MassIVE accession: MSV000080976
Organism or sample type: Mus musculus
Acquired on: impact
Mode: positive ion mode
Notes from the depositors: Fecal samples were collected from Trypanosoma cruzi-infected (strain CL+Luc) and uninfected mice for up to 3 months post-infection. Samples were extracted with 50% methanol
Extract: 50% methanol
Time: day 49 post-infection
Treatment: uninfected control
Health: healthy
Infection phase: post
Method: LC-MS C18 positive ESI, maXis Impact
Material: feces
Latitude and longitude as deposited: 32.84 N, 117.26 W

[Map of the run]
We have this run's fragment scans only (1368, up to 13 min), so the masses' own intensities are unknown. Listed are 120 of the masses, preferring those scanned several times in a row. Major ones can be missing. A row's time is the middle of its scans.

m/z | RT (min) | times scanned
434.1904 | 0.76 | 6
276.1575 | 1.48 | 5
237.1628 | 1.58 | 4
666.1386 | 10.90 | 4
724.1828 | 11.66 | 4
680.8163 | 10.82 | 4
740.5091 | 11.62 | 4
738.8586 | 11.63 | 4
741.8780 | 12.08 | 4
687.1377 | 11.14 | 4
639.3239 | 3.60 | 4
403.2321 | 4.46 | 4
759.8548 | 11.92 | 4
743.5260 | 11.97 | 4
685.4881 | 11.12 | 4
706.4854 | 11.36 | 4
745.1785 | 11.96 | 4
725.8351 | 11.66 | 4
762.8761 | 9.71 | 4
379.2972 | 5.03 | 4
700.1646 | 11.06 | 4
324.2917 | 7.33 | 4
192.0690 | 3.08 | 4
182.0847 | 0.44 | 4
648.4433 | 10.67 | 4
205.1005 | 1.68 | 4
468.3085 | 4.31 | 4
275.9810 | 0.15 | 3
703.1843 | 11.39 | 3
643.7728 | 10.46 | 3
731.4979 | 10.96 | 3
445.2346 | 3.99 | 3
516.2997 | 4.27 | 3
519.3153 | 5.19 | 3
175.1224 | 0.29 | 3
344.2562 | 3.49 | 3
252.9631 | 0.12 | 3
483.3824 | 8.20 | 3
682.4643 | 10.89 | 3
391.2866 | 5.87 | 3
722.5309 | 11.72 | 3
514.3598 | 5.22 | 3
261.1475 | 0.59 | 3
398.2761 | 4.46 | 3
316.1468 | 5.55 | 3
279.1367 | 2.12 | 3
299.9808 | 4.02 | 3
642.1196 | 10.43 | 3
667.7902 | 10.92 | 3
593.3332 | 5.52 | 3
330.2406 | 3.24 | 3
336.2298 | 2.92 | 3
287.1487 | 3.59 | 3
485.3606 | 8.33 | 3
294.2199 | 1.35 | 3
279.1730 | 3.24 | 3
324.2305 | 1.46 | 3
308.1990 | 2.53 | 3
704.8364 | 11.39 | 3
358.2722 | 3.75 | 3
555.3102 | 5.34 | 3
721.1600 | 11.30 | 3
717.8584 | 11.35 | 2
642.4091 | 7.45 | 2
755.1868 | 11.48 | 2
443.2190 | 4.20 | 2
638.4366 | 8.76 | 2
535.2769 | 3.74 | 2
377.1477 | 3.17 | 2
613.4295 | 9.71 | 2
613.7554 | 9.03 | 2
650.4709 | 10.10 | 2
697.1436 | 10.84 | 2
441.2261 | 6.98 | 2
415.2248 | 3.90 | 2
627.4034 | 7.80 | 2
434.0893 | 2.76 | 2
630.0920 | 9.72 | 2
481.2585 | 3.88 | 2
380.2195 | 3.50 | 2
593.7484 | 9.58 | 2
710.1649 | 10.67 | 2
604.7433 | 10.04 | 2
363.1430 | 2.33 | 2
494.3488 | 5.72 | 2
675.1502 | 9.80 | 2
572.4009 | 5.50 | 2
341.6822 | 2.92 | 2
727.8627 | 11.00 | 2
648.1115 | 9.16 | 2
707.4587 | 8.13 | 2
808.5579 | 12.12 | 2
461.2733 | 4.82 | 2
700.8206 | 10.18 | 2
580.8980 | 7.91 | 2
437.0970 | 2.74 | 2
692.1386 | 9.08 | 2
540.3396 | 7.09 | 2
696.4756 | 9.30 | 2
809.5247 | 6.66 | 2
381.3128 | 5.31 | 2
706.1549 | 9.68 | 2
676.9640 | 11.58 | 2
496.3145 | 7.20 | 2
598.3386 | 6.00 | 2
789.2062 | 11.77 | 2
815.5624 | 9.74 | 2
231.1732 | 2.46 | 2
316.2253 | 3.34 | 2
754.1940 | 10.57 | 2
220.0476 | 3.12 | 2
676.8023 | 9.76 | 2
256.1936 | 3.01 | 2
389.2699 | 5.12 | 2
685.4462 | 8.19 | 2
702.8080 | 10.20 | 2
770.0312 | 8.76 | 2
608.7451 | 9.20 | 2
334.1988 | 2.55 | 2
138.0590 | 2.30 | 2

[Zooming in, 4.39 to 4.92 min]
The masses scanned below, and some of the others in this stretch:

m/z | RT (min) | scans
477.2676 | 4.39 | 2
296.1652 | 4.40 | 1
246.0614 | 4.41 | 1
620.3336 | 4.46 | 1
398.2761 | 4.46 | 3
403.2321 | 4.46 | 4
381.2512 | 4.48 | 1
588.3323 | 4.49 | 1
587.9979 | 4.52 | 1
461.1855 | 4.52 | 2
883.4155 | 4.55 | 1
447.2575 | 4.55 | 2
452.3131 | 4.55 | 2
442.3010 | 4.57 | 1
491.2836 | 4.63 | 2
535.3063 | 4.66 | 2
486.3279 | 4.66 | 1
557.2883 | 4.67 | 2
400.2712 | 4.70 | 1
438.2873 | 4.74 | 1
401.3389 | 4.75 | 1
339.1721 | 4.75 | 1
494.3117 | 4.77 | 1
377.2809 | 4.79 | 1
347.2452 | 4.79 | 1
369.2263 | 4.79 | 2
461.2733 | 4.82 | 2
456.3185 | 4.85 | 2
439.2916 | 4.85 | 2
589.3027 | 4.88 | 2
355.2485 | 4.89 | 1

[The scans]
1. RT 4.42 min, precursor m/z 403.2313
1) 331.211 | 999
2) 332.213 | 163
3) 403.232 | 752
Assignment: Likely formula C18H36O8 ([M+Na]+, ion C18H36NaO8+).
Peak formulas, by exact mass: 403.232 = C18H36NaO8+ precursor | 331.211 = C15H32NaO6+

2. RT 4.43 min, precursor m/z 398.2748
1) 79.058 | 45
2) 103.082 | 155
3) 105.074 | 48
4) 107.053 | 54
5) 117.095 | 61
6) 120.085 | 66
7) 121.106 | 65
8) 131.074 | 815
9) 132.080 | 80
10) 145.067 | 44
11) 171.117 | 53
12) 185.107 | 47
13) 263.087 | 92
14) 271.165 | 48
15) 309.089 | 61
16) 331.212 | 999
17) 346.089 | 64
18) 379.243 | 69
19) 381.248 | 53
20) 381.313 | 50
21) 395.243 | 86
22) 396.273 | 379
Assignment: Appears at about the same time as scan 1, and the two masses fit one molecule, C18H36O8, as [M+Na]+ there and [M+NH4]+ here. So this ion is probably C18H40NO8+.
Peak formulas, by exact mass: 331.212 = C17H31O6+ | 171.117 = C13H15+ | 145.067 = C10H9O+

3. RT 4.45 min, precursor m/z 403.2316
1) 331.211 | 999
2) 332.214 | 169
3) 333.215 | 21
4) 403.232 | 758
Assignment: Likely formula C18H36O8 ([M+Na]+, ion C18H36NaO8+).

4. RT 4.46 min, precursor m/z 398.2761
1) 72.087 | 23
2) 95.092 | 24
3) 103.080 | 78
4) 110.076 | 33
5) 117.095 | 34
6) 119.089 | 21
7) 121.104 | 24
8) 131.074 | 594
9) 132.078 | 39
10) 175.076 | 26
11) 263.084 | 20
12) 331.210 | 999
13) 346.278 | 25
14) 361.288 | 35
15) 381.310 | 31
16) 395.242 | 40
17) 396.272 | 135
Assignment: Elutes with scan 1, and together they fit one molecule, C18H36O8, as [M+Na]+ there and [M+NH4]+ here. The ion is then C18H40NO8+.

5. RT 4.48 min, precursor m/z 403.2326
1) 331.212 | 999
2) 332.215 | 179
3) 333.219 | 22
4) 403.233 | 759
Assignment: Likely formula C18H36O8 ([M+Na]+, ion C18H36NaO8+).

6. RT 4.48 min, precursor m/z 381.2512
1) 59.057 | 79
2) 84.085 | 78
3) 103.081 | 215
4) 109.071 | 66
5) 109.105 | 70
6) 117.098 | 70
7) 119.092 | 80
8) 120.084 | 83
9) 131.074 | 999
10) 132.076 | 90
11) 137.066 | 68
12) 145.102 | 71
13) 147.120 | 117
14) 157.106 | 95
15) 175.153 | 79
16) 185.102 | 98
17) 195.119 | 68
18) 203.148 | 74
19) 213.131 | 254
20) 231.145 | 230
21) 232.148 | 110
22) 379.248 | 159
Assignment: Comes out with scan 1, and the two masses fit one molecule, C18H36O8, as [M+Na]+ there and [M+H]+ here. The ion is then C18H37O8+.

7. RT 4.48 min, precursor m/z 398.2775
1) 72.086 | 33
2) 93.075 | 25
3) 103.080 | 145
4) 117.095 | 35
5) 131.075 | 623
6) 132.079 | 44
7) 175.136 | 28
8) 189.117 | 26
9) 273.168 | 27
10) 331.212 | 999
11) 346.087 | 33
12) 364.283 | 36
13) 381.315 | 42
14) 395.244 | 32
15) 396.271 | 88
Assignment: Elutes with scan 1, and together they fit one molecule, C18H36O8, as [M+Na]+ there and [M+NH4]+ here. That would make the ion C18H40NO8+.
Peak formulas, by exact mass: 331.212 = C17H31O6+

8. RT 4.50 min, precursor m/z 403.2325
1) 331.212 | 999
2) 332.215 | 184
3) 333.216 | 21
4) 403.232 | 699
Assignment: Likely formula C18H36O8 ([M+Na]+, ion C18H36NaO8+).

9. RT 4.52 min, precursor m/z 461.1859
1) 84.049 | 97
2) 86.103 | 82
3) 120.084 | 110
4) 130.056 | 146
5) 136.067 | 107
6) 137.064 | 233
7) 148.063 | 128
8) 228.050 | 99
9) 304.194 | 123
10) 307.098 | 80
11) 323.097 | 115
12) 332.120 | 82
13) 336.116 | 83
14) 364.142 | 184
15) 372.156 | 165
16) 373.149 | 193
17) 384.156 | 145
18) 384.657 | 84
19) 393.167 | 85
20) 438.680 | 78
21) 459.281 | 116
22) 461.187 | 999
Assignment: Formula candidates: C22H29N4O5S+, score 0.09. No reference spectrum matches.

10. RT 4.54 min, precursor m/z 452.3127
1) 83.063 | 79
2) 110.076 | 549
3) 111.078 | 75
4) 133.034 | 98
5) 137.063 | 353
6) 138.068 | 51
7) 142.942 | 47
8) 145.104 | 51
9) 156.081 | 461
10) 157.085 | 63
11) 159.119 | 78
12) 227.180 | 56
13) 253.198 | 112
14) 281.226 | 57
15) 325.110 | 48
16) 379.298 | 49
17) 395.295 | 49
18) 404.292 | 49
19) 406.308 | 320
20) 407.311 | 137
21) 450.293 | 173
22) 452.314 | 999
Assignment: The ion is C24H42N3O5+. A better scan would help confirm this.

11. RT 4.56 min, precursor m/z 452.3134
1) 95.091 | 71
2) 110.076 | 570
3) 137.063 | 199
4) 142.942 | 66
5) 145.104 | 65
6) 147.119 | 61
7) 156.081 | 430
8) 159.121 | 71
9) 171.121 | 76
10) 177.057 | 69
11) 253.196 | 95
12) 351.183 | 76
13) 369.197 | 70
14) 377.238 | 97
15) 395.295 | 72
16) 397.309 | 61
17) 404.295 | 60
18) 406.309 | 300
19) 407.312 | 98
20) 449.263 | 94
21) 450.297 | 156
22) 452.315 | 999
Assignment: Ion formula probably C24H42N3O5+.

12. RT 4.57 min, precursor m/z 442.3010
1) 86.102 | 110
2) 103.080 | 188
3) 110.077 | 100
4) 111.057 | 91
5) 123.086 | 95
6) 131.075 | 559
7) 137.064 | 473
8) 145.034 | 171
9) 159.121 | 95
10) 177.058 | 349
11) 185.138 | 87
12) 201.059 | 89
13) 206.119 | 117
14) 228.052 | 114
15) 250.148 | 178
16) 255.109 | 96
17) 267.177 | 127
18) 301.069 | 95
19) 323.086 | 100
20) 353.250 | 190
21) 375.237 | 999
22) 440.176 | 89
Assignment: Formula: undetermined. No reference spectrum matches.

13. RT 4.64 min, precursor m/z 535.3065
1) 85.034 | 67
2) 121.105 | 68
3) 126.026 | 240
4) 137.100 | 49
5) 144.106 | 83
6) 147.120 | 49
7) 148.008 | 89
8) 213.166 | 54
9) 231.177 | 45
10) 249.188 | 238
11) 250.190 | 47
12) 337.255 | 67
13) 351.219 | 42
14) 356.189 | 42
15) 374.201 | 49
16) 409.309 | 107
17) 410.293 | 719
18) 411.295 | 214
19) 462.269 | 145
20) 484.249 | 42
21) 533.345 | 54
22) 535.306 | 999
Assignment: Ion formula probably C25H47N2O8S+.
Peak formulas, by exact mass: 535.306 = C25H47N2O8S+ precursor | 410.293 = C23H40NO5+ | 409.309 = C23H41N2O4+ | 374.201 = C18H32NO5S+ | 231.177 = C16H23O+ | 213.166 = C16H21+ | 148.008 = C4H6NO3S+ | 147.120 = C11H15+
Possible structures for C25H46N2O8S [M+H]+ (probability): C[N+](C)(C)CC(CC(=O)[O-])OC(=O)CCCCCCCC=CCCCCCC(=O)NCCS(=O)(=O)O (in silico) (0.22) | something else (0.78)

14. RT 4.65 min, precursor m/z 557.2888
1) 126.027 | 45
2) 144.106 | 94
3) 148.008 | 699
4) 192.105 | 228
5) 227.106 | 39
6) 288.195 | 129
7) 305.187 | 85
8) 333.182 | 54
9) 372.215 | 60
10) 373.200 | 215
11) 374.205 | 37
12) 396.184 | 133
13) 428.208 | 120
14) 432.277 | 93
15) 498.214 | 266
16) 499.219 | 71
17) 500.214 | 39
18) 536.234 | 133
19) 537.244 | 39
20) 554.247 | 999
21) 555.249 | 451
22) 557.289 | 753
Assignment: Likely formula C25H46N2O8S ([M+Na]+, ion C25H46N2NaO8S+). This ion alone may not settle the call.
Peak formulas, by exact mass: 557.289 = C25H46N2NaO8S+ precursor | 498.214 = C22H37NNaO8S+ | 396.184 = C18H31NNaO5S+ | 288.195 = C16H27NNaO2+ | 192.105 = C11H14NO2+ | 148.008 = C4H6NO3S+

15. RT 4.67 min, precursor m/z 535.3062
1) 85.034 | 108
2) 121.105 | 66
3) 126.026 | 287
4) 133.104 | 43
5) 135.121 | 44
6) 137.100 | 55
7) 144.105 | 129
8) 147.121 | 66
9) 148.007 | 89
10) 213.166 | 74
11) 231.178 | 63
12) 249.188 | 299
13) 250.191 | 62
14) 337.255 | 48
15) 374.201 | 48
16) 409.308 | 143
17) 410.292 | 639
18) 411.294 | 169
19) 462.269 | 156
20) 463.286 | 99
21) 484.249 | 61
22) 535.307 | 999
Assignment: Comes out with scan 14, and the two masses fit one molecule, C25H46N2O8S, as [M+Na]+ there and [M+H]+ here. So this ion is probably C25H47N2O8S+.
Peak formulas, by exact mass: 410.292 = C23H40NO5+ | 409.308 = C23H41N2O4+ | 374.201 = C18H32NO5S+ | 249.188 = C16H25O2+ | 213.166 = C16H21+ | 148.007 = C4H6NO3S+ | 147.121 = C8H19S+ | 133.104 = C7H17S+
Possible structures for C25H46N2O8S [M+H]+ (probability): C[N+](C)(C)CC(CC(=O)[O-])OC(=O)CCCCCCCC=CCCCCCC(=O)NCCS(=O)(=O)O (in silico) (0.22) | something else (0.78)

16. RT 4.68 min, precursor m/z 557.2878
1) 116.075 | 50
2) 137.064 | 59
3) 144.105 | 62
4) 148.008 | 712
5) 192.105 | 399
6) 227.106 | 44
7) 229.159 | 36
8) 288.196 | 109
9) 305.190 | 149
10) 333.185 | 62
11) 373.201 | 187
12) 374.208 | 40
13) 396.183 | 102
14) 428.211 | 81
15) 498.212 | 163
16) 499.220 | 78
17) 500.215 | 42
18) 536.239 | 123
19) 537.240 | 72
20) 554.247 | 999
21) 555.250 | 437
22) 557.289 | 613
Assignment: Ion formula probably C25H46N2NaO8S+. This ion alone may not settle the call.

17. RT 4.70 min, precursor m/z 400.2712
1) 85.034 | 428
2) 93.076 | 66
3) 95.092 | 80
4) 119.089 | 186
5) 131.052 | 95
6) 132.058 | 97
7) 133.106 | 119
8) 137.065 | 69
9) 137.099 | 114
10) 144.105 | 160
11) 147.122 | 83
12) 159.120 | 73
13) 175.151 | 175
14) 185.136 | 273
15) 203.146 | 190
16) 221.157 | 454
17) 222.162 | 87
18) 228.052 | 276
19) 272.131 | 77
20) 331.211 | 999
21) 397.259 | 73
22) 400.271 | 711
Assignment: The ion is C21H38NO6+.

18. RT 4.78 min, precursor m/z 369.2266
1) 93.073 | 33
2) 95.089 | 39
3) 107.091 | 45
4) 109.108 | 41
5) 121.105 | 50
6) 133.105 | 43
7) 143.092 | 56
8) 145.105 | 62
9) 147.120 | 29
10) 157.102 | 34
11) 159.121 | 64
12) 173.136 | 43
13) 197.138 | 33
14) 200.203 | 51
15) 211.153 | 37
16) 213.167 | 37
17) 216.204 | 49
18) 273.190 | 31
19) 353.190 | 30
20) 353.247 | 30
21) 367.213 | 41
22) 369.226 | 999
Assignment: The ion is C18H34NaO6+. This ion alone may not settle the call.

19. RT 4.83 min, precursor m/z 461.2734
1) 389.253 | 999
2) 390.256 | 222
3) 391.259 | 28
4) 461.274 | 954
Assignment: Likely formula C21H42O9 ([M+Na]+, ion C21H42NaO9+).
Possible structures for C21H42O9 [M+Na]+ (probability): CC(O)COC(C)COC(C)COC(C)COC(C)COC(C)COCCC(=O)O (0.24) | CC(O)COC(C)COC(C)COC(C)COC(C)COC(C)COC(C)C(=O)O (in silico) (0.11) | something else (0.65)

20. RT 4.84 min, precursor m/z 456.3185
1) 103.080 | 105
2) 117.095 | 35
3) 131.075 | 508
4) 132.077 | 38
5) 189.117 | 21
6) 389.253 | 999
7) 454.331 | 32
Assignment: Appears at about the same time as scan 19, and together they fit one molecule, C21H42O9, as [M+Na]+ there and [M+NH4]+ here. So this ion is probably C21H46NO9+.

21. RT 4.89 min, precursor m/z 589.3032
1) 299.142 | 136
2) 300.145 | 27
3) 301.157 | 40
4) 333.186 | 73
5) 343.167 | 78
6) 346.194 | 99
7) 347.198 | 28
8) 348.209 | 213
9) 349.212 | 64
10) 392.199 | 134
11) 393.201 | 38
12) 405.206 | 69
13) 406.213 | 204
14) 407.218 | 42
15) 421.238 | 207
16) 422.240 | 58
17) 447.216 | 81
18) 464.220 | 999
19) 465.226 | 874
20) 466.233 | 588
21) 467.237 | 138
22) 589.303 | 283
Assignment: Likely formula C33H40N4O6 ([M+H]+, ion C33H41N4O6+). Class: Tetrapyrroles and derivatives.
Peak formulas, by exact mass: 589.303 = C33H41N4O6+ precursor | 466.233 = C26H32N3O5+ | 465.226 = C30H29N2O3+ | 464.220 = C26H30N3O5+ | 447.216 = C28H31O5+ | 392.199 = C23H26N3O3+ | 348.209 = C22H26N3O+ | 346.194 = C22H24N3O+ | 299.142 = C17H19N2O3+
Possible structures for C33H40N4O6 [M+H]+ (probability): CC=C1C(=CC2=NC(=Cc3[nH]c(CC4NC(=O)C(CC)=C4C)c(C)c3CCC(=O)O)C(CCC(=O)O)=C2C)NC(=O)C1C (in silico) (0.13) | something else (0.87)

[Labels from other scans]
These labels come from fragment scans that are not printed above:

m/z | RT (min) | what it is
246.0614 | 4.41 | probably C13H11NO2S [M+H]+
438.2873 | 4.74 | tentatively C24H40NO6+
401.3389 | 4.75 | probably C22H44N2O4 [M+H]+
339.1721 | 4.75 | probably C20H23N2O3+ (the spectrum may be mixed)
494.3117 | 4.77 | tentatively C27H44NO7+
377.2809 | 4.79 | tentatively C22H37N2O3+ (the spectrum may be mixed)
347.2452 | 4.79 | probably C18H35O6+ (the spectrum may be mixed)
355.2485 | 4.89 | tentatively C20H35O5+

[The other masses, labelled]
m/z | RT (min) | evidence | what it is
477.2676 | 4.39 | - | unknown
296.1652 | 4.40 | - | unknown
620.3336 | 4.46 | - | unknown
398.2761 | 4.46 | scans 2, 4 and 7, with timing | probably [M+NH4]+ of the molecule that gives 403.2321 (C18H36O8)
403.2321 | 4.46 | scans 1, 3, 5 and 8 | probably C18H36O8 [M+Na]+
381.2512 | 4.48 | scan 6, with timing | probably [M+H]+ of the molecule that gives 403.2321 (C18H36O8)
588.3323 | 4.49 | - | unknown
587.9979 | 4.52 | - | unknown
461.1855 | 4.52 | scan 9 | unknown
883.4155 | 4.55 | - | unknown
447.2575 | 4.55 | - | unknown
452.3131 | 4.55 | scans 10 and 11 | probably C24H42N3O5+
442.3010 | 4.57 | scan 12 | unknown
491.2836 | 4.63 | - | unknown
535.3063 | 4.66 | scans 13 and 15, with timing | probably [M+H]+ of the molecule that gives 557.2883 (C25H46N2O8S)
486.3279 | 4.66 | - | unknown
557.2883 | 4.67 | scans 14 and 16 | probably C25H46N2O8S [M+Na]+
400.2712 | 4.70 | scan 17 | probably C21H38NO6+
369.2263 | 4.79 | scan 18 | probably C18H34NaO6+
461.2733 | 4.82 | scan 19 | probably C21H42O9 [M+Na]+
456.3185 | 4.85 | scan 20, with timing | probably [M+NH4]+ of the molecule that gives 461.2733 (C21H42O9)
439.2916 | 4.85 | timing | probably [M+H]+ of the molecule that gives 461.2733 (C21H42O9)
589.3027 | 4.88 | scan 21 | probably C33H40N4O6 [M+H]+

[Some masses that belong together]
- At 4.46 min, 3 masses probably come from one molecule, C18H36O8: 403.2321 [M+Na]+, 381.2512 [M+H]+ and 398.2761 [M+NH4]+.
- At 4.67 min, 2 masses probably come from one molecule, C25H46N2O8S: 557.2883 [M+Na]+ and 535.3063 [M+H]+.
- At 4.82 min, 3 masses probably come from one molecule, C21H42O9: 461.2733 [M+Na]+, 439.2916 [M+H]+ and 456.3185 [M+NH4]+.